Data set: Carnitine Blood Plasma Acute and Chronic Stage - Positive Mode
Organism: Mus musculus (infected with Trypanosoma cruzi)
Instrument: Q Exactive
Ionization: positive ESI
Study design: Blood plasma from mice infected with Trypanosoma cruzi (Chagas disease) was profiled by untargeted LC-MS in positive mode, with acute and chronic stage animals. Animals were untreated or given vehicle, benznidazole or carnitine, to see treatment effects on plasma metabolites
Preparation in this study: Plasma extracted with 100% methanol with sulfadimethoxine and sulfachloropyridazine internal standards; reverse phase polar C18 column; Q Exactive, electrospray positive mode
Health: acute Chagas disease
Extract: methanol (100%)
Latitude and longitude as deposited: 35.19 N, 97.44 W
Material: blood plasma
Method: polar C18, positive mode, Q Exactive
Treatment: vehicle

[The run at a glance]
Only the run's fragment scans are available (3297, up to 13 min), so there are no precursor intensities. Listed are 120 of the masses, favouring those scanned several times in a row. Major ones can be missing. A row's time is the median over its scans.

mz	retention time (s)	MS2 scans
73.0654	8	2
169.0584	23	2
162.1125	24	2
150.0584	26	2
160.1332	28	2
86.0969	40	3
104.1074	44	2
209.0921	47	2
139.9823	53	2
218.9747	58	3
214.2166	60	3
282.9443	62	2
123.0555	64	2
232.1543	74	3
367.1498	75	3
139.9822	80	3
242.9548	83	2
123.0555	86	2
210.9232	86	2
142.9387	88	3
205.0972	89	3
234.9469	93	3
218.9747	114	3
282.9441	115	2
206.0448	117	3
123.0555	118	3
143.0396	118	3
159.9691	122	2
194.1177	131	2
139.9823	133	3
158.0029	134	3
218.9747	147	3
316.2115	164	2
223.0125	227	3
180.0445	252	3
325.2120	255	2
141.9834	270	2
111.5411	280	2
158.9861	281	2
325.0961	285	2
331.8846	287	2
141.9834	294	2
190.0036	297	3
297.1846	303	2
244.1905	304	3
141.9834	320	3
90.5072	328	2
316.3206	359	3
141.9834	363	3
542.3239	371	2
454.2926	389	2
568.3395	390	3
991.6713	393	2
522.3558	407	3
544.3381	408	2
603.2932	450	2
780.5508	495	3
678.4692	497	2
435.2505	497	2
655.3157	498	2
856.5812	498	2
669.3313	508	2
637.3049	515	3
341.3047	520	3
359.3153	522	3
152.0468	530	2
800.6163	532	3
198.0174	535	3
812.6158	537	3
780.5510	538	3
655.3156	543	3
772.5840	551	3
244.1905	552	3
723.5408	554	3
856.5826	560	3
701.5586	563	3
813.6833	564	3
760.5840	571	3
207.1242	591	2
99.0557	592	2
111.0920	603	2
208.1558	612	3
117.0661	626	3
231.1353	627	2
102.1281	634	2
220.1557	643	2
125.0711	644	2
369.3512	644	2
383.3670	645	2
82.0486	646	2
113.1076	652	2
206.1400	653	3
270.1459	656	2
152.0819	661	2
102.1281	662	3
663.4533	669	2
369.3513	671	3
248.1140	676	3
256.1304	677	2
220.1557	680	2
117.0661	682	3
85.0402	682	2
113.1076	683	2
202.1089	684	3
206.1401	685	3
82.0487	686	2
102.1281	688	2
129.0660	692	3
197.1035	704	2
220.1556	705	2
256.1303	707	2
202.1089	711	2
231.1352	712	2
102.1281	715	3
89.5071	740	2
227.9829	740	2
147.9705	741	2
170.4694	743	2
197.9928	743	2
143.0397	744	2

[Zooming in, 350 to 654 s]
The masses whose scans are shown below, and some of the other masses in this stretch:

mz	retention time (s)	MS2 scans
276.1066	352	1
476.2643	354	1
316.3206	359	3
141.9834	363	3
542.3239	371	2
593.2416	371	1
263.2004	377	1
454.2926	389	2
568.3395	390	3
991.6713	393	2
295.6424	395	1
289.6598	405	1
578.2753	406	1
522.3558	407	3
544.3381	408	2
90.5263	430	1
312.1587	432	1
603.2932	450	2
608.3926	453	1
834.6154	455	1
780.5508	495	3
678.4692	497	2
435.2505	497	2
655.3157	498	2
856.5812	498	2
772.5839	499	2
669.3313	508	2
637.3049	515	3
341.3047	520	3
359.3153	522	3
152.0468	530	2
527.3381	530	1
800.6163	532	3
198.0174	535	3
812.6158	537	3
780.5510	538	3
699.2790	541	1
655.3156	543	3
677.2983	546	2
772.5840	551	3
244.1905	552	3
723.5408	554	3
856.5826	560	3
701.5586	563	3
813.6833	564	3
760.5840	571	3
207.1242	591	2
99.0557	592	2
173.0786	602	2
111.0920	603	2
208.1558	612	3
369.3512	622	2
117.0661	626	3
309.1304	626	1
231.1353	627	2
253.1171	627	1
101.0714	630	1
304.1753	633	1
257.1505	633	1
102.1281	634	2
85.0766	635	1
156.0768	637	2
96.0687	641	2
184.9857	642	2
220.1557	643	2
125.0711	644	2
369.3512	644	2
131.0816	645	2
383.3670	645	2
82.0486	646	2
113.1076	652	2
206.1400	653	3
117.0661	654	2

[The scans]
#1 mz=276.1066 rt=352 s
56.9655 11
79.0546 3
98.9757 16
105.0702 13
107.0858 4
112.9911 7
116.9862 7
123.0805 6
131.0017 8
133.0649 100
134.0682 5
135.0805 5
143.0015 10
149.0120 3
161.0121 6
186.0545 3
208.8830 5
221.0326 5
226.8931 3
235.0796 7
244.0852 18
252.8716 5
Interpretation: Small ions: 105.0702 C8H9+. Ranked ion formulas (unconfirmed): C11H18NO7+, score 0.13. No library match.

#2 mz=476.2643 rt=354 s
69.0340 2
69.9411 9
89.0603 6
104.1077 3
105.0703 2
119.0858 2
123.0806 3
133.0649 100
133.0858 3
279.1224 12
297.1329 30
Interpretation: Best ion formula, uncertain: C26H38NO7+.
Assigned peaks:
- 133.0649 C9H9O+
- 279.1224 C15H19O5+
- 297.1329 C15H21O6+

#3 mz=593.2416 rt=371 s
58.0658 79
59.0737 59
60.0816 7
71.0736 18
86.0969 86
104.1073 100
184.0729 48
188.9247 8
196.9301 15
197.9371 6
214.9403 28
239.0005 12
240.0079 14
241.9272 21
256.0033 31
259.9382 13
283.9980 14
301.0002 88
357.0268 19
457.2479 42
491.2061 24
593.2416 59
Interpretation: Small ions: 104.1073 C5H14NO+, 86.0969 C5H12N+, 60.0816 C3H10N+, 58.0658 C3H8N+. Often a marker: 104.1073 (choline); isomers are possible. No formula scored well. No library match.

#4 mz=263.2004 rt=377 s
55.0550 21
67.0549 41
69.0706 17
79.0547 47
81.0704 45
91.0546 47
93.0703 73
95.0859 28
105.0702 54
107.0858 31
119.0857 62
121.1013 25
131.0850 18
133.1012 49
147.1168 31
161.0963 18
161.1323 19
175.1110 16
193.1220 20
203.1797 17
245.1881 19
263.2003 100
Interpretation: Tentatively the lipid FA 17:3;O (C17H28O3, [M+H-H2O]+).
Assigned peaks:
- 55.0550 C4H7+
- 67.0549 C5H7+
- 69.0706 C5H9+
- 79.0547 C6H7+
- 81.0704 C6H9+
- 91.0546 C7H7+
- 93.0703 C7H9+
- 95.0859 C7H11+
- 105.0702 C8H9+
- 107.0858 C8H11+
- 119.0857 C9H11+
- 121.1013 C9H13+
- 131.0850 C10H11+
- 133.1012 C10H13+
- 147.1168 C11H15+
- 161.0963 C11H13O+
- 161.1323 C12H17+
- 193.1220 C12H17O2+
- 203.1797 C15H23+
- 263.2003 C17H27O2+ precursor

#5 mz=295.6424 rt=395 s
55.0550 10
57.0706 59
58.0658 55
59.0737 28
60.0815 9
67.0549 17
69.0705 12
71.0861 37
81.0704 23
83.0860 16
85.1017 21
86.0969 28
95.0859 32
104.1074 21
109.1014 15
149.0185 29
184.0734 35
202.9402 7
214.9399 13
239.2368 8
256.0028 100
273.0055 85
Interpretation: Small ions: 95.0859 C7H11+, 86.0969 C5H12N+, 85.1017 C6H13+, 83.0860 C6H11+, 81.0704 C6H9+, 71.0861 C5H11+, 69.0705 C5H9+, 67.0549 C5H7+, 60.0815 C3H10N+, 58.0658 C3H8N+, 57.0706 C4H9+, 55.0550 C4H7+. No formula scored well. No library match.

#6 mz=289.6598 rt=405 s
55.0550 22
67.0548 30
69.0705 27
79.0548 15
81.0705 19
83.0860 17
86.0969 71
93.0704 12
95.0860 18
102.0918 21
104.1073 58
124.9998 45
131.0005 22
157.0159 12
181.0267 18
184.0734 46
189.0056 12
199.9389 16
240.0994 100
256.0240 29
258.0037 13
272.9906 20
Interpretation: Small ions: 86.0969 C5H12N+, 83.0860 C6H11+, 81.0705 C6H9+, 79.0548 C6H7+, 69.0705 C5H9+, 67.0548 C5H7+, 55.0550 C4H7+. No formula scored well. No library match.

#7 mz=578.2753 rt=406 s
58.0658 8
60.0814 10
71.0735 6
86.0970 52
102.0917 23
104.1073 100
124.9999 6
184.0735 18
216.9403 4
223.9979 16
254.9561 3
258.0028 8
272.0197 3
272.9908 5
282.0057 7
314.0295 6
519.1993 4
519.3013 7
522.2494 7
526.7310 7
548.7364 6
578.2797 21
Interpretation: Small ions: 104.1073 C5H14NO+, 102.0917 C5H12NO+, 86.0970 C5H12N+, 60.0814 C3H10N+, 58.0658 C3H8N+. Often a marker: 104.1073 (choline); isomers are possible. No formula scored well. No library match.

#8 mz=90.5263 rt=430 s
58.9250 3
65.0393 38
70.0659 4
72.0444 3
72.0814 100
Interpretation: No formula scored well. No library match.

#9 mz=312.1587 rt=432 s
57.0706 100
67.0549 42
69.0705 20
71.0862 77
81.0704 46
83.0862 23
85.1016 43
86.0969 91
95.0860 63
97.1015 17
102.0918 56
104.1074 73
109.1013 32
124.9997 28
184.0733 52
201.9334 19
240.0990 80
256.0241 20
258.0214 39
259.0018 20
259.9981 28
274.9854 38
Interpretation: Small ions: 109.1013 C8H13+, 104.1074 C5H14NO+, 102.0918 C5H12NO+, 97.1015 C7H13+, 95.0860 C7H11+, 86.0969 C5H12N+, 85.1016 C6H13+, 83.0862 C6H11+, 81.0704 C6H9+, 71.0862 C5H11+, 69.0705 C5H9+, 67.0549 C5H7+, 57.0706 C4H9+. Often a marker: 104.1074 (choline); isomers are possible. No formula scored well. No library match.

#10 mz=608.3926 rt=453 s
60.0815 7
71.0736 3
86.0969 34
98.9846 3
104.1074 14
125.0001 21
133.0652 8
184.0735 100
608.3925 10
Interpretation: Tentatively the lipid PC 22:1;O (C30H58NO9P, [M+H]+).
Assigned peaks:
- 60.0815 C3H10N+
- 86.0969 C5H12N+
- 104.1074 C5H14NO+
- 125.0001 C2H6O4P+
- 133.0652 C9H9O+
- 184.0735 C5H15NO4P+
- 608.3925 C30H59NO9P+ precursor

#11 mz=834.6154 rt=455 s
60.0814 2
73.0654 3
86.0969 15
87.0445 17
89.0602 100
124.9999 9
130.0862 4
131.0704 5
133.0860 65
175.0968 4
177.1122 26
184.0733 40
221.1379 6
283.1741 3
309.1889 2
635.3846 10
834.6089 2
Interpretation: Small ions: 131.0704 C6H11O3+, 89.0602 C4H9O2+, 87.0445 C4H7O2+, 86.0969 C5H12N+. Often a marker: 89.0602 (polyethylene glycol unit); isomers are possible. No formula scored well. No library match.

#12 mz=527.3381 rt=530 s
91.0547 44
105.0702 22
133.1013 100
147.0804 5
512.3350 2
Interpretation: Best ion formula, uncertain: C32H47O6+.
Assigned peaks:
- 91.0547 C7H7+
- 105.0702 C8H9+
- 133.1013 C10H13+
- 147.0804 C10H11O+

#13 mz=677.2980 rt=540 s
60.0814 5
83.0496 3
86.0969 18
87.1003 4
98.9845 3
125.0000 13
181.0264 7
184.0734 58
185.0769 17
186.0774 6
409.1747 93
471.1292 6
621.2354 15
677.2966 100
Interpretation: Losses from the precursor: C4H8 to 621.2354. Small ions: 86.0969 C5H12N+, 60.0814 C3H10N+. No formula scored well. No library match.

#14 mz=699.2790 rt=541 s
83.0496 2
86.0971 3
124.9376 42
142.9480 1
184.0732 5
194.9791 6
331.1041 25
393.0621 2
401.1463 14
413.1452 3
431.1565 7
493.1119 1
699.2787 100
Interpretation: Small ions: 86.0971 C5H12N+, 83.0496 C5H7O+. No formula scored well. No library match.

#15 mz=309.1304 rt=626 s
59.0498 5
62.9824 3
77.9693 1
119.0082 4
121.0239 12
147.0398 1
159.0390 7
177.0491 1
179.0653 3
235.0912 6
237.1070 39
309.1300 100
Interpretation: Ion formula C14H22NaO6+; adduct and structure open. This ion alone may not settle the call.

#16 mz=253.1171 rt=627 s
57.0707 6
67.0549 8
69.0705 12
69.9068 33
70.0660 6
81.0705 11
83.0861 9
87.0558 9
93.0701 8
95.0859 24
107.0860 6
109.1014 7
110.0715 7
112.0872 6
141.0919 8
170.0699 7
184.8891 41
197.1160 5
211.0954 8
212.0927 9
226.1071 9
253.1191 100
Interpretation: Losses from the precursor: HCN to 226.1071. Small ions: 141.0919 C8H13O2+, 112.0872 C5H10N3+, 110.0715 C5H8N3+, 109.1014 C8H13+, 107.0860 C8H11+, 95.0859 C7H11+, 93.0701 C7H9+, 87.0558 C3H7N2O+, 83.0861 C6H11+, 81.0705 C6H9+, 70.0660 C4H8N+, 69.0705 C5H9+, 67.0549 C5H7+, 57.0707 C4H9+. Often a marker: 110.0715 (histidine immonium); isomers are possible. No formula scored well. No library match.

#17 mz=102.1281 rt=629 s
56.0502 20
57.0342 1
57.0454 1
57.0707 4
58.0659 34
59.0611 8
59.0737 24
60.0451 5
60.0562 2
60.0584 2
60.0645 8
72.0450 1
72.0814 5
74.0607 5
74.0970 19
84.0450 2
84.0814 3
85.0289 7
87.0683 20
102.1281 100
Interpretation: Tentatively Triethylamine, CCN(CC)CC (C6H15N, [M+H]+). Likely class: Organonitrogen compounds.
Ranked candidates for C6H15N [M+H]+:
- 0.56 Triethylamine, CCN(CC)CC
- 0.04 N,N-dimethylbutylamine, CCCCN(C)C
- 0.03 hexylamine, CCCCCCN
- 0.37 something else
Assigned peaks:
- 57.0707 C4H9+
- 58.0659 C3H8N+
- 72.0814 C4H10N+
- 74.0970 C4H12N+
- 102.1281 C6H16N+ precursor

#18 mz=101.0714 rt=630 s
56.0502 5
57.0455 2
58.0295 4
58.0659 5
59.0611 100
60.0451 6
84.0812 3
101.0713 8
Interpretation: Ion C4H9N2O+, likely [M+H]+ of C4H8N2O; structure open.
Assigned peaks:
- 56.0502 C3H6N+
- 58.0659 C3H8N+
- 59.0611 C2H7N2+
- 60.0451 C2H6NO+
- 101.0713 C4H9N2O+ precursor

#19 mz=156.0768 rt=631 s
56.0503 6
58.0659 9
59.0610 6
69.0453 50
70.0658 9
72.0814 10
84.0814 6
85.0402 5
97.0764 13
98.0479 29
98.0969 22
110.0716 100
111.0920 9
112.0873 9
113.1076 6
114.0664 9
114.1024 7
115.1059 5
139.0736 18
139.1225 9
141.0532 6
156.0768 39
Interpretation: Ion C6H10N3O2+, likely [M+H]+ of C6H9N3O2; structure open.
Ranked candidates for C6H9N3O2 [M+H]+:
- 0.43 histidine, NC(Cc1c[nH]cn1)C(=O)O
- 0.57 something else
Assigned peaks:
- 56.0503 C3H6N+
- 58.0659 C3H8N+
- 59.0610 C2H7N2+
- 69.0453 C3H5N2+
- 70.0658 C4H8N+
- 72.0814 C4H10N+
- 84.0814 C5H10N+
- 85.0402 C3H5N2O+
- 97.0764 C5H9N2+
- 110.0716 C5H8N3+
- 112.0873 C5H10N3+
- 114.0664 C4H8N3O+
- 139.0736 C6H9N3O+•
- 156.0768 C6H10N3O2+ precursor

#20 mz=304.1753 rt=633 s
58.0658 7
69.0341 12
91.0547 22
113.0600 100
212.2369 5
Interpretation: [M+NH4]+ of C14H22O6, probably C=C(C)C(=O)OCCOCCOCCOC(=O)C(=C)C. Likely class: Carboxylic acids and derivatives.
Ranked candidates for C14H22O6 [M+NH4]+:
- 0.75 C=C(C)C(=O)OCCOCCOCCOC(=O)C(=C)C
- 0.25 something else
Assigned peaks:
- 69.0341 C4H5O+ (*C(=O)C(=C)C)
- 91.0547 C7H7+
- 113.0600 C6H9O2+ (*CCOC(=O)C(=C)C)

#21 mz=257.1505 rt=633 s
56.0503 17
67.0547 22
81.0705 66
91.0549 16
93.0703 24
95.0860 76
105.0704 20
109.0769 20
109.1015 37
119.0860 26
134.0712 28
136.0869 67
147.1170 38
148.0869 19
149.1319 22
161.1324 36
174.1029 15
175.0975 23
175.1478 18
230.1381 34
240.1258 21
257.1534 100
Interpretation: Best ion formula, uncertain: C13H17N6+. This scan alone may not settle the call.
Ranked candidates for C13H16N6 [M+H]+:
- 0.08 Cc1nc(N)c2c(C)c(C)n(-c3cnn(C)c3)c2n1
- 0.05 CC1(C)N=C(N)N=C(N)N1c1ccc(CC#N)cc1
- 0.03 4-piperidin-1-yl-6-pyridin-3-yl-1,3,5-triazin-2-amine, Nc1nc(-c2cccnc2)nc(N2CCCCC2)n1
- 0.03 Cc1nc(N)c2c(C)c(C)n(-c3ccn(C)n3)c2n1
- 0.81 something else
Assigned peaks:
- 56.0503 C3H6N+
- 67.0547 C5H7+
- 81.0705 C6H9+
- 91.0549 C7H7+
- 93.0703 C7H9+
- 95.0860 C7H11+
- 105.0704 C8H9+
- 109.0769 C6H9N2+
- 109.1015 C8H13+
- 119.0860 C9H11+
- 134.0712 C7H8N3+
- 136.0869 C7H10N3+
- 148.0869 C8H10N3+
- 174.1029 C10H12N3+
- 175.0975 C9H11N4+
- 240.1258 C13H14N5+
- 257.1534 C13H17N6+ precursor

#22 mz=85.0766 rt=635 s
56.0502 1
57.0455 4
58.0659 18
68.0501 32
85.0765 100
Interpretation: Losses from the precursor: NH3 to 68.0501, HCN to 58.0659, C2H4 to 57.0455. Small ions: 68.0501 C4H6N+, 58.0659 C3H8N+, 57.0455 C2H5N2+. No formula scored well. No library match.

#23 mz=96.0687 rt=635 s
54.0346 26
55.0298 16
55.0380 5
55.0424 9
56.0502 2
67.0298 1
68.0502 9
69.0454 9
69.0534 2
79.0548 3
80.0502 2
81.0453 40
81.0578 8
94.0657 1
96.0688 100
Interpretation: Small ions: 81.0453 C4H5N2+, 80.0502 C5H6N+, 69.0454 C3H5N2+, 68.0502 C4H6N+, 56.0502 C3H6N+, 55.0298 C2H3N2+, 54.0346 C3H4N+. No formula scored well. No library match.

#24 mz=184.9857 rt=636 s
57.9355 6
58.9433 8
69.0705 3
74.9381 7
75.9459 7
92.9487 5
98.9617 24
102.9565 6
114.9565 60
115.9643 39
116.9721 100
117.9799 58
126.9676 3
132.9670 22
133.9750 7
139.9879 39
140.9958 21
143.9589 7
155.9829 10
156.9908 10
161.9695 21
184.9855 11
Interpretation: Reads as inorganic or metal-containing ion.

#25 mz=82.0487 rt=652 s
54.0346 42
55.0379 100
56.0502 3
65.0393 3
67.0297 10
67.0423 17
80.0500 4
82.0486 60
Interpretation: Losses from the precursor: HCN to 55.0379. No formula scored well. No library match.

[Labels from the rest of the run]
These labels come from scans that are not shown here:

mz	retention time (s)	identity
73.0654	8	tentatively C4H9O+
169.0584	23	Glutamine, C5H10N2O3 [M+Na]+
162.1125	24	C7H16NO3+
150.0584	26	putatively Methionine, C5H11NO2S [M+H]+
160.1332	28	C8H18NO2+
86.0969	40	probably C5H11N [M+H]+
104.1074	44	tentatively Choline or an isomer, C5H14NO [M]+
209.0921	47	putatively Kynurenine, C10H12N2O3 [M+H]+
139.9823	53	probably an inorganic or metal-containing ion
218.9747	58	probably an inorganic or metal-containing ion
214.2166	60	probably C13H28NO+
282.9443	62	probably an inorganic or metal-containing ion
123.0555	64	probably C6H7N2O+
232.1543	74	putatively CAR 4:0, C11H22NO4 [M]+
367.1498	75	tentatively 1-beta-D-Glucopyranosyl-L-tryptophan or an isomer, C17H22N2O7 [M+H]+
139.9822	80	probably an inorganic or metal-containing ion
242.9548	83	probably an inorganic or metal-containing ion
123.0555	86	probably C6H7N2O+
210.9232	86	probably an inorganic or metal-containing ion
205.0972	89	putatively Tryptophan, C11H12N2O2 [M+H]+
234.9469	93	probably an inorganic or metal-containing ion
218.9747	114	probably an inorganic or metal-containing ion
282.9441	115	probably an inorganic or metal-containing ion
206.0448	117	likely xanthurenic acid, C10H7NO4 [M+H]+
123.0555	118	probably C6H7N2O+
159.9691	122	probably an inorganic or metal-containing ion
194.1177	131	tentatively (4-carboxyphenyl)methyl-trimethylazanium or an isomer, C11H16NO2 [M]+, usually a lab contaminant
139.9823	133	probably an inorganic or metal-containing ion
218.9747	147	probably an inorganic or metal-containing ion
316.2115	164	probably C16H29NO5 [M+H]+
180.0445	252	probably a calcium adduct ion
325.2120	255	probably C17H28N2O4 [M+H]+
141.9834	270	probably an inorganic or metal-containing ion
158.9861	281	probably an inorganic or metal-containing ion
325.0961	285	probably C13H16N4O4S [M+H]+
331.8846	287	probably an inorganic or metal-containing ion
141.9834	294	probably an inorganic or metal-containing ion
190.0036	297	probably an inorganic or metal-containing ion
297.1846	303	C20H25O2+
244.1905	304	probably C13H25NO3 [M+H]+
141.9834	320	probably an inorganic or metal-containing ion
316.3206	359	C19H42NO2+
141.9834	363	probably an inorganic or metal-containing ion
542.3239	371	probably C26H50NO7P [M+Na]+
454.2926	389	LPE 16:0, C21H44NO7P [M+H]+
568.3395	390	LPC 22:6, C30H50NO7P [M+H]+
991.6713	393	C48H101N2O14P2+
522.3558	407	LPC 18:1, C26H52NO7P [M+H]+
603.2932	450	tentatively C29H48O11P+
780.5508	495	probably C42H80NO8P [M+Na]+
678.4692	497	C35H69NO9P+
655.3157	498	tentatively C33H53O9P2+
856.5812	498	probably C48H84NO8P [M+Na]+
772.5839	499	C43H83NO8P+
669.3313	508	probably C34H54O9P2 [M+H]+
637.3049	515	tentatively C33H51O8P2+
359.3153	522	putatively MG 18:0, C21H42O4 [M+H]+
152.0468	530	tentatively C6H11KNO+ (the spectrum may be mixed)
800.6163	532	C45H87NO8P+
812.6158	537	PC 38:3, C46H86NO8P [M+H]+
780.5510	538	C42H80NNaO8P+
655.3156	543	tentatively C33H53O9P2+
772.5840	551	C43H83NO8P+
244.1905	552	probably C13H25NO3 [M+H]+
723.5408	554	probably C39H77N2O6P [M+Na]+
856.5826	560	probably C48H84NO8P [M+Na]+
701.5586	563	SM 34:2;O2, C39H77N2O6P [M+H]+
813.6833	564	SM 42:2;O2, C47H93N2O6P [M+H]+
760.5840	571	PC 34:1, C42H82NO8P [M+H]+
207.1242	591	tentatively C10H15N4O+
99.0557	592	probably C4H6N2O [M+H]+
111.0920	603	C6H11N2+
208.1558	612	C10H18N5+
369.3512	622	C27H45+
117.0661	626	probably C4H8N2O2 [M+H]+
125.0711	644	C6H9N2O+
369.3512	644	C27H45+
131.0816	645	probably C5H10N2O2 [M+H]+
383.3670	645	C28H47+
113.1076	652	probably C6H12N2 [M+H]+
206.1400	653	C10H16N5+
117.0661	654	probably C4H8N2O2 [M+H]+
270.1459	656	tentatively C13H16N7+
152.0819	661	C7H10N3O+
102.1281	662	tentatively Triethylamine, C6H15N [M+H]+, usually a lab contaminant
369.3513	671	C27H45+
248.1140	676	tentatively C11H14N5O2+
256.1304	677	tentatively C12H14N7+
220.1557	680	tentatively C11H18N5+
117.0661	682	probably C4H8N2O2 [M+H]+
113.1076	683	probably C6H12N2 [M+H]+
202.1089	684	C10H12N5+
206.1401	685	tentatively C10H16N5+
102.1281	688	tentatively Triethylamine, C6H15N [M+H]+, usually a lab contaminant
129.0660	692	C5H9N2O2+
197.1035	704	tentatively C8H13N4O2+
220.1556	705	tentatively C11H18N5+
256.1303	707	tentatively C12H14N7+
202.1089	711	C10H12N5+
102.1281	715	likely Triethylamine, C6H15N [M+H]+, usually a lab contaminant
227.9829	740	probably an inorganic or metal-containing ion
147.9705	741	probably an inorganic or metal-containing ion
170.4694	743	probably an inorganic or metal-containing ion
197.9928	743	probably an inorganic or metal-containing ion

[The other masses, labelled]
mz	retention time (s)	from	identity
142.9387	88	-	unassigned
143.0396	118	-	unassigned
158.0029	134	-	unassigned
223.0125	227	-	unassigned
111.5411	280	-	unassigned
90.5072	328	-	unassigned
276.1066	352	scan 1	unassigned
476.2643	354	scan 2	tentatively C26H38NO7+
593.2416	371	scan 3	unassigned
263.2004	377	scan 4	tentatively FA 17:3;O, C17H28O3 [M+H-H2O]+
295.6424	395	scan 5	unassigned
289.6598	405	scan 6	unassigned
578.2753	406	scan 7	unassigned
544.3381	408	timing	probably [M+Na]+ of the molecule that gives 522.3558 (LPC 18:1)
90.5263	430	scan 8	unassigned
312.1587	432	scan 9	unassigned
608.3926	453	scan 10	tentatively PC 22:1;O, C30H58NO9P [M+H]+
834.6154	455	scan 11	unassigned
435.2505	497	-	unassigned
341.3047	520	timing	probably [M+H-H2O]+ of the molecule that gives 359.3153 (putatively MG 18:0)
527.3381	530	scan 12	tentatively C32H47O6+
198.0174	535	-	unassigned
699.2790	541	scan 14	unassigned
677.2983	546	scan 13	unassigned
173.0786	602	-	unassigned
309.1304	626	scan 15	probably C14H22NaO6+
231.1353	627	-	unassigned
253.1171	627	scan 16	unassigned
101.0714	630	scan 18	probably C4H8N2O [M+H]+
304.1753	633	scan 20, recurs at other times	likely C=C(C)C(=O)OCCOCCOCCOC(=O)C(=C)C, C14H22O6 [M+NH4]+, usually a lab contaminant (perhaps background, or a peak's tail)
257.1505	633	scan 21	tentatively C13H17N6+
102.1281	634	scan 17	tentatively Triethylamine, C6H15N [M+H]+, usually a lab contaminant
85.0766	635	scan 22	unassigned
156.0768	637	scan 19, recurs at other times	probably C6H9N3O2 [M+H]+ (perhaps background, or a peak's tail)
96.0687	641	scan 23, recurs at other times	unassigned (perhaps background, or a peak's tail)
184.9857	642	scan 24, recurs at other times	probably an inorganic or metal-containing ion (perhaps background, or a peak's tail)
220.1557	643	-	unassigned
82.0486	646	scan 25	unassigned
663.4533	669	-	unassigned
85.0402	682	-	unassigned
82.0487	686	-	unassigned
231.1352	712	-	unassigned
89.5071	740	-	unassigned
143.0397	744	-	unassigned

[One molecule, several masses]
- At 407 s, 2 masses probably come from one molecule, LPC 18:1 (C26H52NO7P): 522.3558 [M+H]+ and 544.3381 [M+Na]+.
- At 522 s, 2 masses probably come from one molecule, putatively MG 18:0 (C21H42O4): 359.3153 [M+H]+ and 341.3047 [M+H-H2O]+.